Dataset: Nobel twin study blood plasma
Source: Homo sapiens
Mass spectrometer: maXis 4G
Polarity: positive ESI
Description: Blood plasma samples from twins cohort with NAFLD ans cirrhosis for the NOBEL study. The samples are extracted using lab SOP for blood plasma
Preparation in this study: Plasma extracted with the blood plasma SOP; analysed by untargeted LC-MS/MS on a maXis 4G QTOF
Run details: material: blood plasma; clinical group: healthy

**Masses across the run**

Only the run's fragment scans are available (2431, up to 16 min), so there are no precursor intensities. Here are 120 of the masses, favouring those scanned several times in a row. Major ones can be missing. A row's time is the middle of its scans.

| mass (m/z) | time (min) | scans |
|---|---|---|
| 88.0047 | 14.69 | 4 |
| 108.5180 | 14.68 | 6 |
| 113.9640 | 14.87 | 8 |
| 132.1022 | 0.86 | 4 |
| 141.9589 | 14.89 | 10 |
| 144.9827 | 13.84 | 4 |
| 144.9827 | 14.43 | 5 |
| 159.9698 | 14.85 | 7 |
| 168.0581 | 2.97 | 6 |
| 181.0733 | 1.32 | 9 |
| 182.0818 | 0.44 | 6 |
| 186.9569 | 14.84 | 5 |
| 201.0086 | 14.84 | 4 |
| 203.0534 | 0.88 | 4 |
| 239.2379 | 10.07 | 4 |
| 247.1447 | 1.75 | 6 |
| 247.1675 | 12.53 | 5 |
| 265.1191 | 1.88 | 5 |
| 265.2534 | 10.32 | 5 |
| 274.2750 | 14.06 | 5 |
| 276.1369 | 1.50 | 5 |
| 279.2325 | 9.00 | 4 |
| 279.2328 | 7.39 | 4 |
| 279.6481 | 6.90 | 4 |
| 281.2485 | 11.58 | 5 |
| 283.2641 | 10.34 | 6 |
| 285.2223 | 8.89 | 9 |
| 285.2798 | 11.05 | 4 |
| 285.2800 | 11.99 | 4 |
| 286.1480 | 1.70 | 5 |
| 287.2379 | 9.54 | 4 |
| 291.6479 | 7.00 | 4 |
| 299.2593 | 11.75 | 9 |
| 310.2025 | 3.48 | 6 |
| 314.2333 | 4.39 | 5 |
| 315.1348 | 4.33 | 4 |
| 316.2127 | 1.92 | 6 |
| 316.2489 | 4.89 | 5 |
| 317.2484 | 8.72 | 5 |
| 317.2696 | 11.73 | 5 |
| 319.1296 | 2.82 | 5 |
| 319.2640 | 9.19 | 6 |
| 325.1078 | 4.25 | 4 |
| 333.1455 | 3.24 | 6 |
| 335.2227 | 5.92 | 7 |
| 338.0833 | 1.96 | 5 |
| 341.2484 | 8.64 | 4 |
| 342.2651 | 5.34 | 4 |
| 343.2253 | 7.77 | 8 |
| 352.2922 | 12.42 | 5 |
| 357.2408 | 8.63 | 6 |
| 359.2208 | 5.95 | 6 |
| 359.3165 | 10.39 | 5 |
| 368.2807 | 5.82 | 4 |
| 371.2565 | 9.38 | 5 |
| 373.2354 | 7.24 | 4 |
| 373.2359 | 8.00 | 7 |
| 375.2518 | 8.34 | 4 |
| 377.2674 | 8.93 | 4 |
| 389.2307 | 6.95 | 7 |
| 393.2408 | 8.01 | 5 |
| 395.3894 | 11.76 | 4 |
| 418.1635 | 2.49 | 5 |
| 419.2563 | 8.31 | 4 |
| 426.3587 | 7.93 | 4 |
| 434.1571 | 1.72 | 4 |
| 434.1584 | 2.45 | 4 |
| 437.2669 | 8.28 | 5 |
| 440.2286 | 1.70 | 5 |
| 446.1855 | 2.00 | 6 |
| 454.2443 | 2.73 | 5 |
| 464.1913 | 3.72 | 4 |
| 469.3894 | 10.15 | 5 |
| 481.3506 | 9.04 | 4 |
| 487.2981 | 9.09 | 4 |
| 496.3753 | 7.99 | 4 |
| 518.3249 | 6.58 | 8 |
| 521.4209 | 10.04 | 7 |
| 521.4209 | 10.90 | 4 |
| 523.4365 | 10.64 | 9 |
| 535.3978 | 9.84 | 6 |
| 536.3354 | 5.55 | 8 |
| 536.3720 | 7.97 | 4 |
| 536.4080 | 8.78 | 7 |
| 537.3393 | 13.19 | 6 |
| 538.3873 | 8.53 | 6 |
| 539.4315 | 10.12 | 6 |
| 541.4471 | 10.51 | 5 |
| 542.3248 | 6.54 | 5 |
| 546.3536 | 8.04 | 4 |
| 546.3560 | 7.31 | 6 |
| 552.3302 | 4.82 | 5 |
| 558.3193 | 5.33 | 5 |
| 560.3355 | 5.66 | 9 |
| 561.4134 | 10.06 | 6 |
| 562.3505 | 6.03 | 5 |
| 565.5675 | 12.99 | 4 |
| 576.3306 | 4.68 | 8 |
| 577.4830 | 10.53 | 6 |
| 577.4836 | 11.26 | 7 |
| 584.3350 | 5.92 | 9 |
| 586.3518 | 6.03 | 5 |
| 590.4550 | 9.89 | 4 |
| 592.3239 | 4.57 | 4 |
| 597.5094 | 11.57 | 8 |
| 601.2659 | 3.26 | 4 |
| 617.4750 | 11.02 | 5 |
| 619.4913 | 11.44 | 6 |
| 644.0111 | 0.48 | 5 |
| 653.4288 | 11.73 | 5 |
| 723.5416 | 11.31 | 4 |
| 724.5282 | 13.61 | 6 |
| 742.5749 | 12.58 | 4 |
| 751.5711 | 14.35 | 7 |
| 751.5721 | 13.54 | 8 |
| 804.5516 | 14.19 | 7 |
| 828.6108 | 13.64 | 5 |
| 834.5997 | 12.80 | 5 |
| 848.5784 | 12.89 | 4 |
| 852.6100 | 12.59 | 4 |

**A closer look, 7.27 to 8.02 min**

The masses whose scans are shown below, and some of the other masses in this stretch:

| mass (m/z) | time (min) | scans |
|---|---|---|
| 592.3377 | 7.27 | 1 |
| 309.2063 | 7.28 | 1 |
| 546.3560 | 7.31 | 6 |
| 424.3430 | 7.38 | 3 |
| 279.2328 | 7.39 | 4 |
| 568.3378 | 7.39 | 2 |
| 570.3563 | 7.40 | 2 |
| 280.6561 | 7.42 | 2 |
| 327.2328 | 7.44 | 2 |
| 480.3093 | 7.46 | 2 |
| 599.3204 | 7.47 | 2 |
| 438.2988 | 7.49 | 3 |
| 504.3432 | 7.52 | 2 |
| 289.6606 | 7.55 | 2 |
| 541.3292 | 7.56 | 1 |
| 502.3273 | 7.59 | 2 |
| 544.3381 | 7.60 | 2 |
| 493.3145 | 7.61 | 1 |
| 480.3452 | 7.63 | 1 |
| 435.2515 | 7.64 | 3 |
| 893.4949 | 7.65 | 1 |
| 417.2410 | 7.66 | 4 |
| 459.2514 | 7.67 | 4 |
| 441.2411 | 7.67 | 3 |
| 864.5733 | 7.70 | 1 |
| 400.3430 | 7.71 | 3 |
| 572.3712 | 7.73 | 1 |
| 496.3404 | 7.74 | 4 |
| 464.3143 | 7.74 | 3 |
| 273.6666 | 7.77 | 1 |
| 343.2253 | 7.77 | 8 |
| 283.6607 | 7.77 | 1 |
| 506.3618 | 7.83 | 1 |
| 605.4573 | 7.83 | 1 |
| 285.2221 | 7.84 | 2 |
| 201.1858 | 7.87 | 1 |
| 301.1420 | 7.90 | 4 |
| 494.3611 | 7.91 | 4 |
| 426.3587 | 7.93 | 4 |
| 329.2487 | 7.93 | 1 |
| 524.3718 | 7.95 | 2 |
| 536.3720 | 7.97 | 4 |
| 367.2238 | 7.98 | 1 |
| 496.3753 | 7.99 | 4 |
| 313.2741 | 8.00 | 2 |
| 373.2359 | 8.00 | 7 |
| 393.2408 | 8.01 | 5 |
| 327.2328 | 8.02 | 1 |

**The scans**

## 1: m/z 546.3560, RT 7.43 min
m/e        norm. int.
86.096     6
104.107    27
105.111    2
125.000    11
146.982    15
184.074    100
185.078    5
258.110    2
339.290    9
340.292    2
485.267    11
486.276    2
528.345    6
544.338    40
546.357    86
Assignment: Probably LPC 20:3, C28H52NO7P, as [M+H]+.
Fragment ions:
- 546.357 precursor
- 528.345 C28H51NO6P+ (H2O lost)
- 339.290 C21H39O3+
- 184.074 C5H15NO4P+
- 125.000 C2H6O4P+
- 104.107 C5H14NO+
- 86.096 C5H12N+

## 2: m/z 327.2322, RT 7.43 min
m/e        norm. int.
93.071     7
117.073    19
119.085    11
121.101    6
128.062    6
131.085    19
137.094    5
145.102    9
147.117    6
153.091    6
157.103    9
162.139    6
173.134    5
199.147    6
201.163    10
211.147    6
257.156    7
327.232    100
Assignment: Best ion formula, uncertain: C22H31O2+.

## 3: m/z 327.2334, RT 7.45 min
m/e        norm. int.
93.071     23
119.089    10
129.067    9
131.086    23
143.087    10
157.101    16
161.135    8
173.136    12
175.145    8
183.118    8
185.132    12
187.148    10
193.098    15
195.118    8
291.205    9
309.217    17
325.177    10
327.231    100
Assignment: Composition C22H31O2+; not identified further.

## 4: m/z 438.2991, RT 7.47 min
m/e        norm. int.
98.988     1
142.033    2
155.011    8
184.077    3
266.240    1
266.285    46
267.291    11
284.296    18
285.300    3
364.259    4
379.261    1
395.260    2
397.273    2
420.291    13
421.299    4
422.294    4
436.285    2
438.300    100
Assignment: Probably LPE O-16:1, C21H44NO6P, as [M+H]+.
Fragment ions:
- 438.300 precursor
- 420.291 C21H43NO5P+ (H2O lost)
- 397.273 C19H42O6P+ (C2H3N lost)
- 284.296 C18H38NO+ (C3H7O5P lost)
- 266.285 C18H36N+ (C3H9O6P lost)
- 155.011 C3H8O5P+

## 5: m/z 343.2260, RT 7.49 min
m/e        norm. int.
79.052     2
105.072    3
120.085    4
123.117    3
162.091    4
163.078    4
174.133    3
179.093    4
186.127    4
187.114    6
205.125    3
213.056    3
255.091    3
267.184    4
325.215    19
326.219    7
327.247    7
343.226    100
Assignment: Neutral losses: H2O to 325.215. Small ions: 123.117 C9H15+.

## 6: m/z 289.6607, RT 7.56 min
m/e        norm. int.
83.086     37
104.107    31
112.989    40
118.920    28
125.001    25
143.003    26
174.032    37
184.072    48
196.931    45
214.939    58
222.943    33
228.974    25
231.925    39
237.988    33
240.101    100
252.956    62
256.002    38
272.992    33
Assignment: Small ions: 83.086 C6H11+.

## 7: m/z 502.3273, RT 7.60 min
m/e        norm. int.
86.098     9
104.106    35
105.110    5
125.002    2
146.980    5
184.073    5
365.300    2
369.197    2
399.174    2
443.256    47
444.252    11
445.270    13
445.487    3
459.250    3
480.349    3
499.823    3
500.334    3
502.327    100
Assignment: A weak lead: LPC O-16:1, C24H50NO6P, [M+Na]+. This scan alone may not settle the call.
Fragment ions:
- 502.327 precursor
- 445.270 C21H43NaO6P+ (C3H7N lost)
- 443.256 C21H41NaO6P+ (C3H9N lost)
- 104.106 C5H14NO+

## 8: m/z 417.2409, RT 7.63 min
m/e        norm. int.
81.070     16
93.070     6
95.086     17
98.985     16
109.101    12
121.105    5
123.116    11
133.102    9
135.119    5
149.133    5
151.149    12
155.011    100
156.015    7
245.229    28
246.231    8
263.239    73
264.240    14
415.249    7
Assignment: Best ion formula, uncertain: C21H38O6P+.
Ranked candidates for C21H37O6P [M+H]+:
- CPA(18:2(9Z,12Z)/0:0), CCCCCC=CCC=CCCCCCCCC(=O)OCC1COP(=O)(O)O1, p=0.25
- something else, p=0.75
Fragment ions:
- 263.239 C18H31O+ (C3H7O5P lost)
- 155.011 C3H8O5P+
- 151.149 C11H19+
- 149.133 C11H17+
- 133.102 C10H13+
- 123.116 C9H15+
- 109.101 C8H13+
- 98.985 H4O4P+
- 95.086 C7H11+
- 93.070 C7H9+
- 81.070 C6H9+

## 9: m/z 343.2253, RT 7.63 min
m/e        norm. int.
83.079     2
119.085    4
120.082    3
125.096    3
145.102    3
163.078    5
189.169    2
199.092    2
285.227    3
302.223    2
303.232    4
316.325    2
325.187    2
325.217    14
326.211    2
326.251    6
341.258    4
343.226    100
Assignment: Small ions: 145.102 C11H13+, 120.082 C8H10N+, 119.085 C9H11+. Possible markers: 120.082 (phenylalanine immonium).

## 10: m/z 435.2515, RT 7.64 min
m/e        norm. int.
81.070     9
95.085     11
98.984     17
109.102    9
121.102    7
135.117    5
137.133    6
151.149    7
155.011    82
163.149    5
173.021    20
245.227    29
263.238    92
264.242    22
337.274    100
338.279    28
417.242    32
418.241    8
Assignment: A weak lead: LPA 18:2, C21H39O7P, [M+H]+.
Fragment ions:
- 417.242 C21H38O6P+ (H2O lost)
- 337.274 C21H37O3+ (H3PO4 lost)
- 263.238 C18H31O+ (C3H9O6P lost)
- 245.227 C18H29+
- 173.021 C3H10O6P+
- 163.149 C12H19+
- 155.011 C3H8O5P+
- 151.149 C11H19+
- 137.133 C10H17+
- 135.117 C10H15+
- 121.102 C9H13+
- 109.102 C8H13+
- 98.984 H4O4P+
- 95.085 C7H11+
- 81.070 C6H9+

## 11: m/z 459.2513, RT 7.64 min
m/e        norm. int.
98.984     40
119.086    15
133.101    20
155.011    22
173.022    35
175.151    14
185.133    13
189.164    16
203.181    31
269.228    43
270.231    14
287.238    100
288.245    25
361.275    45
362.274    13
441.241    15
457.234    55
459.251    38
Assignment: A weak lead: LPA 20:4, C23H39O7P, [M+H]+.
Fragment ions:
- 459.251 precursor
- 441.241 C23H38O6P+ (H2O lost)
- 361.275 C23H37O3+ (H3PO4 lost)
- 288.245 C20H32O+•
- 287.238 C20H31O+ (C3H9O6P lost)
- 269.228 C20H29+
- 203.181 C15H23+
- 189.164 C14H21+
- 185.133 C14H17+
- 173.022 C3H10O6P+
- 155.011 C3H8O5P+
- 133.101 C10H13+
- 119.086 C9H11+
- 98.984 H4O4P+

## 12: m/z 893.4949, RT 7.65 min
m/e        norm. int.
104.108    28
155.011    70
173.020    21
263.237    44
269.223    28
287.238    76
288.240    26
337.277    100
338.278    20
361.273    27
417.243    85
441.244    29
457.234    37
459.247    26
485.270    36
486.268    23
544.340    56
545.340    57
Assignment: C44H79O14P2+; most likely C44H78O14P2 as [M+H]+. No structure assigned.
Ranked candidates for C44H78O14P2 [M+H]+:
- CCCCCCC=CC=CCCCCCCCC(=O)OCC(COP(=O)(O)OCC(O)COP(=O)(O)O)OC(=O)CCCC(O)C=CC=CCC=CCCCCCCCC, p=0.08
- CCCCCC=CCC=CCCCCCCCC(=O)OC(COC(=O)CCCC(O)C=CC=CCC=CCCCCCCCC)COP(=O)(O)OCC(O)COP(=O)(O)O, p=0.04
- something else, p=0.88
Fragment ions:
- 457.234 C23H38O7P+
- 441.244 C30H33O3+
- 361.273 C23H37O3+
- 287.238 C20H31O+
- 263.237 C18H31O+
- 155.011 C3H8O5P+

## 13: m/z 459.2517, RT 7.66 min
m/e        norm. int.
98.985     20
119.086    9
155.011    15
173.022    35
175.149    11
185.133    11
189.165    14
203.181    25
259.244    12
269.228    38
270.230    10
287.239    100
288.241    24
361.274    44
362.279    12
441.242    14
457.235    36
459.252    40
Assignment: A weak lead: LPA 20:4, C23H39O7P, [M+H]+.
Fragment ions:
- 459.252 precursor
- 441.242 C23H38O6P+ (H2O lost)
- 361.274 C23H37O3+ (H3PO4 lost)
- 287.239 C20H31O+ (C3H9O6P lost)
- 269.228 C20H29+
- 203.181 C15H23+
- 189.165 C14H21+
- 185.133 C14H17+
- 175.149 C13H19+
- 173.022 C3H10O6P+
- 155.011 C3H8O5P+
- 119.086 C9H11+
- 98.985 H4O4P+

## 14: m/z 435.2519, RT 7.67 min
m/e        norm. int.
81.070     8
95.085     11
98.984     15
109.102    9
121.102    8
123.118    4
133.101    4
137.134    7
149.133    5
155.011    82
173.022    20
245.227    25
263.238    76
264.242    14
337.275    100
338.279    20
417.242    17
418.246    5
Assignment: A weak lead: LPA 18:2, C21H39O7P, [M+H]+.
Fragment ions:
- 417.242 C21H38O6P+ (H2O lost)
- 337.275 C21H37O3+ (H3PO4 lost)
- 263.238 C18H31O+ (C3H9O6P lost)
- 245.227 C18H29+
- 173.022 C3H10O6P+
- 155.011 C3H8O5P+
- 149.133 C11H17+
- 133.101 C10H13+
- 123.118 C9H15+
- 121.102 C9H13+
- 109.102 C8H13+
- 98.984 H4O4P+
- 95.085 C7H11+
- 81.070 C6H9+

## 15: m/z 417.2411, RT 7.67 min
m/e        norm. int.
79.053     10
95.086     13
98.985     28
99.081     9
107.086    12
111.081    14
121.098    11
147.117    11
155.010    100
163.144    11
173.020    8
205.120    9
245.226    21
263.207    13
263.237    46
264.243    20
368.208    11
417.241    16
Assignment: Elutes with scan 10, and together they fit one molecule, C21H39O7P, as [M+H]+ there and [M+H-H2O]+ here. That would make the ion C21H38O6P+.
Fragment ions:
- 417.241 precursor
- 263.237 C18H31O+ (C3H7O5P lost)
- 245.226 C18H29+ (C3H9O6P lost)
- 155.010 C3H8O5P+
- 147.117 C11H15+
- 111.081 C7H11O+
- 107.086 C8H11+
- 99.081 C6H11O+
- 98.985 H4O4P+
- 95.086 C7H11+

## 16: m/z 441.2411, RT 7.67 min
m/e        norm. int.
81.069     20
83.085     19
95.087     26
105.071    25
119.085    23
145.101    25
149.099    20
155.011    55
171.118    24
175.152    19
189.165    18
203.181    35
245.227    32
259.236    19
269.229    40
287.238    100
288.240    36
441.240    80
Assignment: Comes out with scan 11, and the two masses fit one molecule, C23H39O7P, as [M+H]+ there and [M+H-H2O]+ here. So this ion is probably C23H38O6P+.
Fragment ions:
- 441.240 precursor
- 287.238 C20H31O+ (C3H7O5P lost)
- 245.227 C18H29+ (C5H9O6P lost)
- 189.165 C14H21+
- 171.118 C13H15+
- 155.011 C3H8O5P+
- 145.101 C11H13+
- 119.085 C9H11+
- 95.087 C7H11+
- 83.085 C6H11+

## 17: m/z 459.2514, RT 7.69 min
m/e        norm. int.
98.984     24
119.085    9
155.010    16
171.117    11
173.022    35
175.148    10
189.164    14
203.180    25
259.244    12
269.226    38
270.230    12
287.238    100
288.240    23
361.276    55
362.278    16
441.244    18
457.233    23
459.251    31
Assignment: A weak lead: LPA 20:4, C23H39O7P, [M+H]+.
Fragment ions:
- 459.251 precursor
- 441.244 C23H38O6P+ (H2O lost)
- 361.276 C23H37O3+ (H3PO4 lost)
- 287.238 C20H31O+ (C3H9O6P lost)
- 269.226 C20H29+
- 259.244 C19H31+
- 203.180 C15H23+
- 189.164 C14H21+
- 175.148 C13H19+
- 173.022 C3H10O6P+
- 171.117 C13H15+
- 155.010 C3H8O5P+
- 119.085 C9H11+
- 98.984 H4O4P+

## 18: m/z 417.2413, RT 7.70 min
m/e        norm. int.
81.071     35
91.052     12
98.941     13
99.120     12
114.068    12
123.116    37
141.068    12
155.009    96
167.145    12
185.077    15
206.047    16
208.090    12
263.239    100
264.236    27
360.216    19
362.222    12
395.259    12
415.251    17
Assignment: Appears at about the same time as scan 10, and together they fit one molecule, C21H39O7P, as [M+H]+ there and [M+H-H2O]+ here. That would make the ion C21H38O6P+.

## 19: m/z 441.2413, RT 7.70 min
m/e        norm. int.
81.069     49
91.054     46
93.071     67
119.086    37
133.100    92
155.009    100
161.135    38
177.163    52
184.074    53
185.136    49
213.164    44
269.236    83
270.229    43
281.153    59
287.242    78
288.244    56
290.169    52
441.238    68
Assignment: Elutes with scan 11, and the two masses fit one molecule, C23H39O7P, as [M+H]+ there and [M+H-H2O]+ here. From this scan alone: Small ions: 119.086 C9H11+, 93.071 C7H9+, 91.054 C7H7+. Possible markers: 91.054 (benzyl or tropylium).

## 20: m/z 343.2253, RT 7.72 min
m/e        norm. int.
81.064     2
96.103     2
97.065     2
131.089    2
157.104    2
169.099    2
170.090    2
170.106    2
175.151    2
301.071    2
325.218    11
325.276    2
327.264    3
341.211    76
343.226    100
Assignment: Best ion formula, uncertain: C20H32NaO3+.

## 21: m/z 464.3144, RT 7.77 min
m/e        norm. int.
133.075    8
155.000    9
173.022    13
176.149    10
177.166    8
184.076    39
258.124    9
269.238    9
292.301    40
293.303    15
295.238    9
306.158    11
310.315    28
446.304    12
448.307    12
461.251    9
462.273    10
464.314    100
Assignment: Composition C23H47NO6P+; not identified further. This scan alone may not settle the call.

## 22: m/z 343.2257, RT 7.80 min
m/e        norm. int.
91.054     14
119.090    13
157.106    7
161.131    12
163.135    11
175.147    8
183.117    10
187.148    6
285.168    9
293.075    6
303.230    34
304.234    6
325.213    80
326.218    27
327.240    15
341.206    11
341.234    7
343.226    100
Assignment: Best ion formula, uncertain: C20H32NaO3+.
Fragment ions:
- 343.226 precursor
- 325.213 C20H30NaO2+ (H2O lost)
- 187.148 C14H19+ (C6H13NaO3 lost)
- 183.117 C14H15+
- 91.054 C7H7+

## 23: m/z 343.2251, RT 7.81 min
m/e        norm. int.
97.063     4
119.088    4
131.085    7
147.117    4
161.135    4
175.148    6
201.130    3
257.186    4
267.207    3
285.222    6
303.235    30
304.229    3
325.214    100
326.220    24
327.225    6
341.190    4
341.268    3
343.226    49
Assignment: C20H32NaO3+; most likely C20H32O3 as [M+Na]+. No structure assigned.
Fragment ions:
- 325.214 C20H30NaO2+ (H2O lost)
- 285.222 C20H29O+
- 175.148 C13H19+ (C7H13NaO3 lost)

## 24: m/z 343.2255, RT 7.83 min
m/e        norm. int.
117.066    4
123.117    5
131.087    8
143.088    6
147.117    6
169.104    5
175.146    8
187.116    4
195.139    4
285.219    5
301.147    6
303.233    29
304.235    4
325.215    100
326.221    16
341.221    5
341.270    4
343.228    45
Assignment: C20H32NaO3+; most likely C20H32O3 as [M+Na]+. No structure assigned. Likely class: Prenol lipids.
Fragment ions:
- 325.215 C20H30NaO2+ (H2O lost)
- 303.233 C20H31O2+ (HNaO lost)
- 285.219 C18H30NaO+ (C2H2O2 lost)
- 195.139 C12H19O2+ (C8H13NaO lost)
- 147.117 C11H15+ (C9H17NaO3 lost)
- 123.117 C9H15+

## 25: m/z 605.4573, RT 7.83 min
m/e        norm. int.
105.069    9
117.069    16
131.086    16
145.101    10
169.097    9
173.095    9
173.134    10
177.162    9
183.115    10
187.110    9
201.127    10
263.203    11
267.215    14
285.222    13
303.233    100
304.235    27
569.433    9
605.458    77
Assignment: Best ion formula, uncertain: C40H61O4+.
Fragment ions:
- 605.458 precursor
- 303.233 C20H31O2+
- 285.222 C20H29O+
- 263.203 C17H27O2+
- 145.101 C11H13+
- 131.086 C10H11+
- 117.069 C9H9+

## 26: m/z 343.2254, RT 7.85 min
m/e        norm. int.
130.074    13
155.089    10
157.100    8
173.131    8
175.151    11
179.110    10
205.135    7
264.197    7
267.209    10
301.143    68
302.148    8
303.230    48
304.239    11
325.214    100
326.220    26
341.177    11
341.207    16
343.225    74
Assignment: C20H32NaO3+; most likely C20H32O3 as [M+Na]+. No structure assigned.
Fragment ions:
- 343.225 precursor
- 325.214 C20H30NaO2+ (H2O lost)

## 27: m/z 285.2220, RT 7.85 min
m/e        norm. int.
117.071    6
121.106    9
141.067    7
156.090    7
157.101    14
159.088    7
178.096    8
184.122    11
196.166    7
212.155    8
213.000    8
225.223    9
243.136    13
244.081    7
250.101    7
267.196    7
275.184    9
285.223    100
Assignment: Best ion formula, uncertain: C20H29O+.

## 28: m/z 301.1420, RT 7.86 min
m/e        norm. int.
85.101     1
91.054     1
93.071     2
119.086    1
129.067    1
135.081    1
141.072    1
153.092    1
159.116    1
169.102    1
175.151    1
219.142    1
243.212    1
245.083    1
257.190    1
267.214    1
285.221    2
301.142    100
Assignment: Best ion formula, uncertain: C16H22NaO4+.

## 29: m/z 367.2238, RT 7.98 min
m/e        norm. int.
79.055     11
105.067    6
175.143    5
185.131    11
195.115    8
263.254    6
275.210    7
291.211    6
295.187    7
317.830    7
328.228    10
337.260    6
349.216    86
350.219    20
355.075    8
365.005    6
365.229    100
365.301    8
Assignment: Small ions: 79.055 C6H7+.

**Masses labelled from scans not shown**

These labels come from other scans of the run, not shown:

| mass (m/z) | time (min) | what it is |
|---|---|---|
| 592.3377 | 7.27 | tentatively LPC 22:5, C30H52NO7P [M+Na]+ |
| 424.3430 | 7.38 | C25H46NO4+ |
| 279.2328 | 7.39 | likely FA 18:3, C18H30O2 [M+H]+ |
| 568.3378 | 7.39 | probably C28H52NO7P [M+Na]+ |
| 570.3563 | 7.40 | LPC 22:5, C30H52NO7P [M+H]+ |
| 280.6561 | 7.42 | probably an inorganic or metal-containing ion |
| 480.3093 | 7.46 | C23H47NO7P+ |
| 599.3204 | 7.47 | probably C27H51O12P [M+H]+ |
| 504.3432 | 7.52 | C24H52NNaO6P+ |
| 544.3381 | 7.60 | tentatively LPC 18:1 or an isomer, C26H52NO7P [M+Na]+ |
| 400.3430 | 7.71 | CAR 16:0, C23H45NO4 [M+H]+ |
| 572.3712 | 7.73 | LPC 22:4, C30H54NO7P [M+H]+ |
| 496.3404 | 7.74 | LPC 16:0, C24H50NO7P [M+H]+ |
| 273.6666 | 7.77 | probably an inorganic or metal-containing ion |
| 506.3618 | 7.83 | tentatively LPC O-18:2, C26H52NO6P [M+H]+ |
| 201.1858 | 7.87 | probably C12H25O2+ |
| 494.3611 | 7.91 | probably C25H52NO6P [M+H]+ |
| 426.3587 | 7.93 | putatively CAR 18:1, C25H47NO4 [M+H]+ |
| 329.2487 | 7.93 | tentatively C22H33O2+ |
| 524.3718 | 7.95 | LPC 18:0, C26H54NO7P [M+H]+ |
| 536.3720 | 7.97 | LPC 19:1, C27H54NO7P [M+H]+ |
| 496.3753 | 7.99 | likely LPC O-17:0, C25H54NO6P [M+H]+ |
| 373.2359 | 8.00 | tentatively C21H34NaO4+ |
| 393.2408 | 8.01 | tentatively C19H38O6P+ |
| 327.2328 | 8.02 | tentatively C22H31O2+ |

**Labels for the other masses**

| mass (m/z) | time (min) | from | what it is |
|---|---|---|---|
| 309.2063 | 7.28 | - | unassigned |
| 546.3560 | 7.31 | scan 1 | likely LPC 20:3, C28H52NO7P [M+H]+ |
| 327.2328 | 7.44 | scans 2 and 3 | tentatively C22H31O2+ |
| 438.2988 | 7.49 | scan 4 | likely LPE O-16:1, C21H44NO6P [M+H]+ |
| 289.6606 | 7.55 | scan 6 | unassigned |
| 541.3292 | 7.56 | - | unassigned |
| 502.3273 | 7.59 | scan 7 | tentatively LPC O-16:1, C24H50NO6P [M+Na]+ |
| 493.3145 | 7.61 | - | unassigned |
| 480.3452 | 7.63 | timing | probably [M+H]+ of the molecule that gives 502.3273 (tentatively LPC O-16:1) |
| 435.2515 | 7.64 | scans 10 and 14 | tentatively LPA 18:2, C21H39O7P [M+H]+ |
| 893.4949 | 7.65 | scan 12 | probably C44H78O14P2 [M+H]+ |
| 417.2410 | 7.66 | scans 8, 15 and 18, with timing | probably [M+H-H2O]+ of the molecule that gives 435.2515 (tentatively LPA 18:2) |
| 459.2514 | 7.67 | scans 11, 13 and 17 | tentatively LPA 20:4, C23H39O7P [M+H]+ |
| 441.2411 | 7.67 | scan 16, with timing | probably [M+H-H2O]+ of the molecule that gives 459.2514 (tentatively LPA 20:4) |
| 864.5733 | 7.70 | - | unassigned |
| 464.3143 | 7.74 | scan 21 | probably C23H47NO6P+ |
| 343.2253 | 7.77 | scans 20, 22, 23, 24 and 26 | probably C20H32O3 [M+Na]+ |
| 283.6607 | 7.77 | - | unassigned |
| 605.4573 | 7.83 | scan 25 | tentatively C40H61O4+ |
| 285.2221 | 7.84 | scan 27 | tentatively C20H29O+ |
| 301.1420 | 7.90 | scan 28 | tentatively C16H22NaO4+ |
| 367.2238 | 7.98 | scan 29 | unassigned |
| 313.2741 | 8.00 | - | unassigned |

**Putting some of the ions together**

- At 7.59 min, 2 masses probably come from one molecule, tentatively LPC O-16:1 (C24H50NO6P): 502.3273 [M+Na]+ and 480.3452 [M+H]+.
- At 7.64 min, 2 masses probably come from one molecule, tentatively LPA 18:2 (C21H39O7P): 435.2515 [M+H]+ and 417.2410 [M+H-H2O]+.
- At 7.67 min, 2 masses probably come from one molecule, tentatively LPA 20:4 (C23H39O7P): 459.2514 [M+H]+ and 441.2411 [M+H-H2O]+.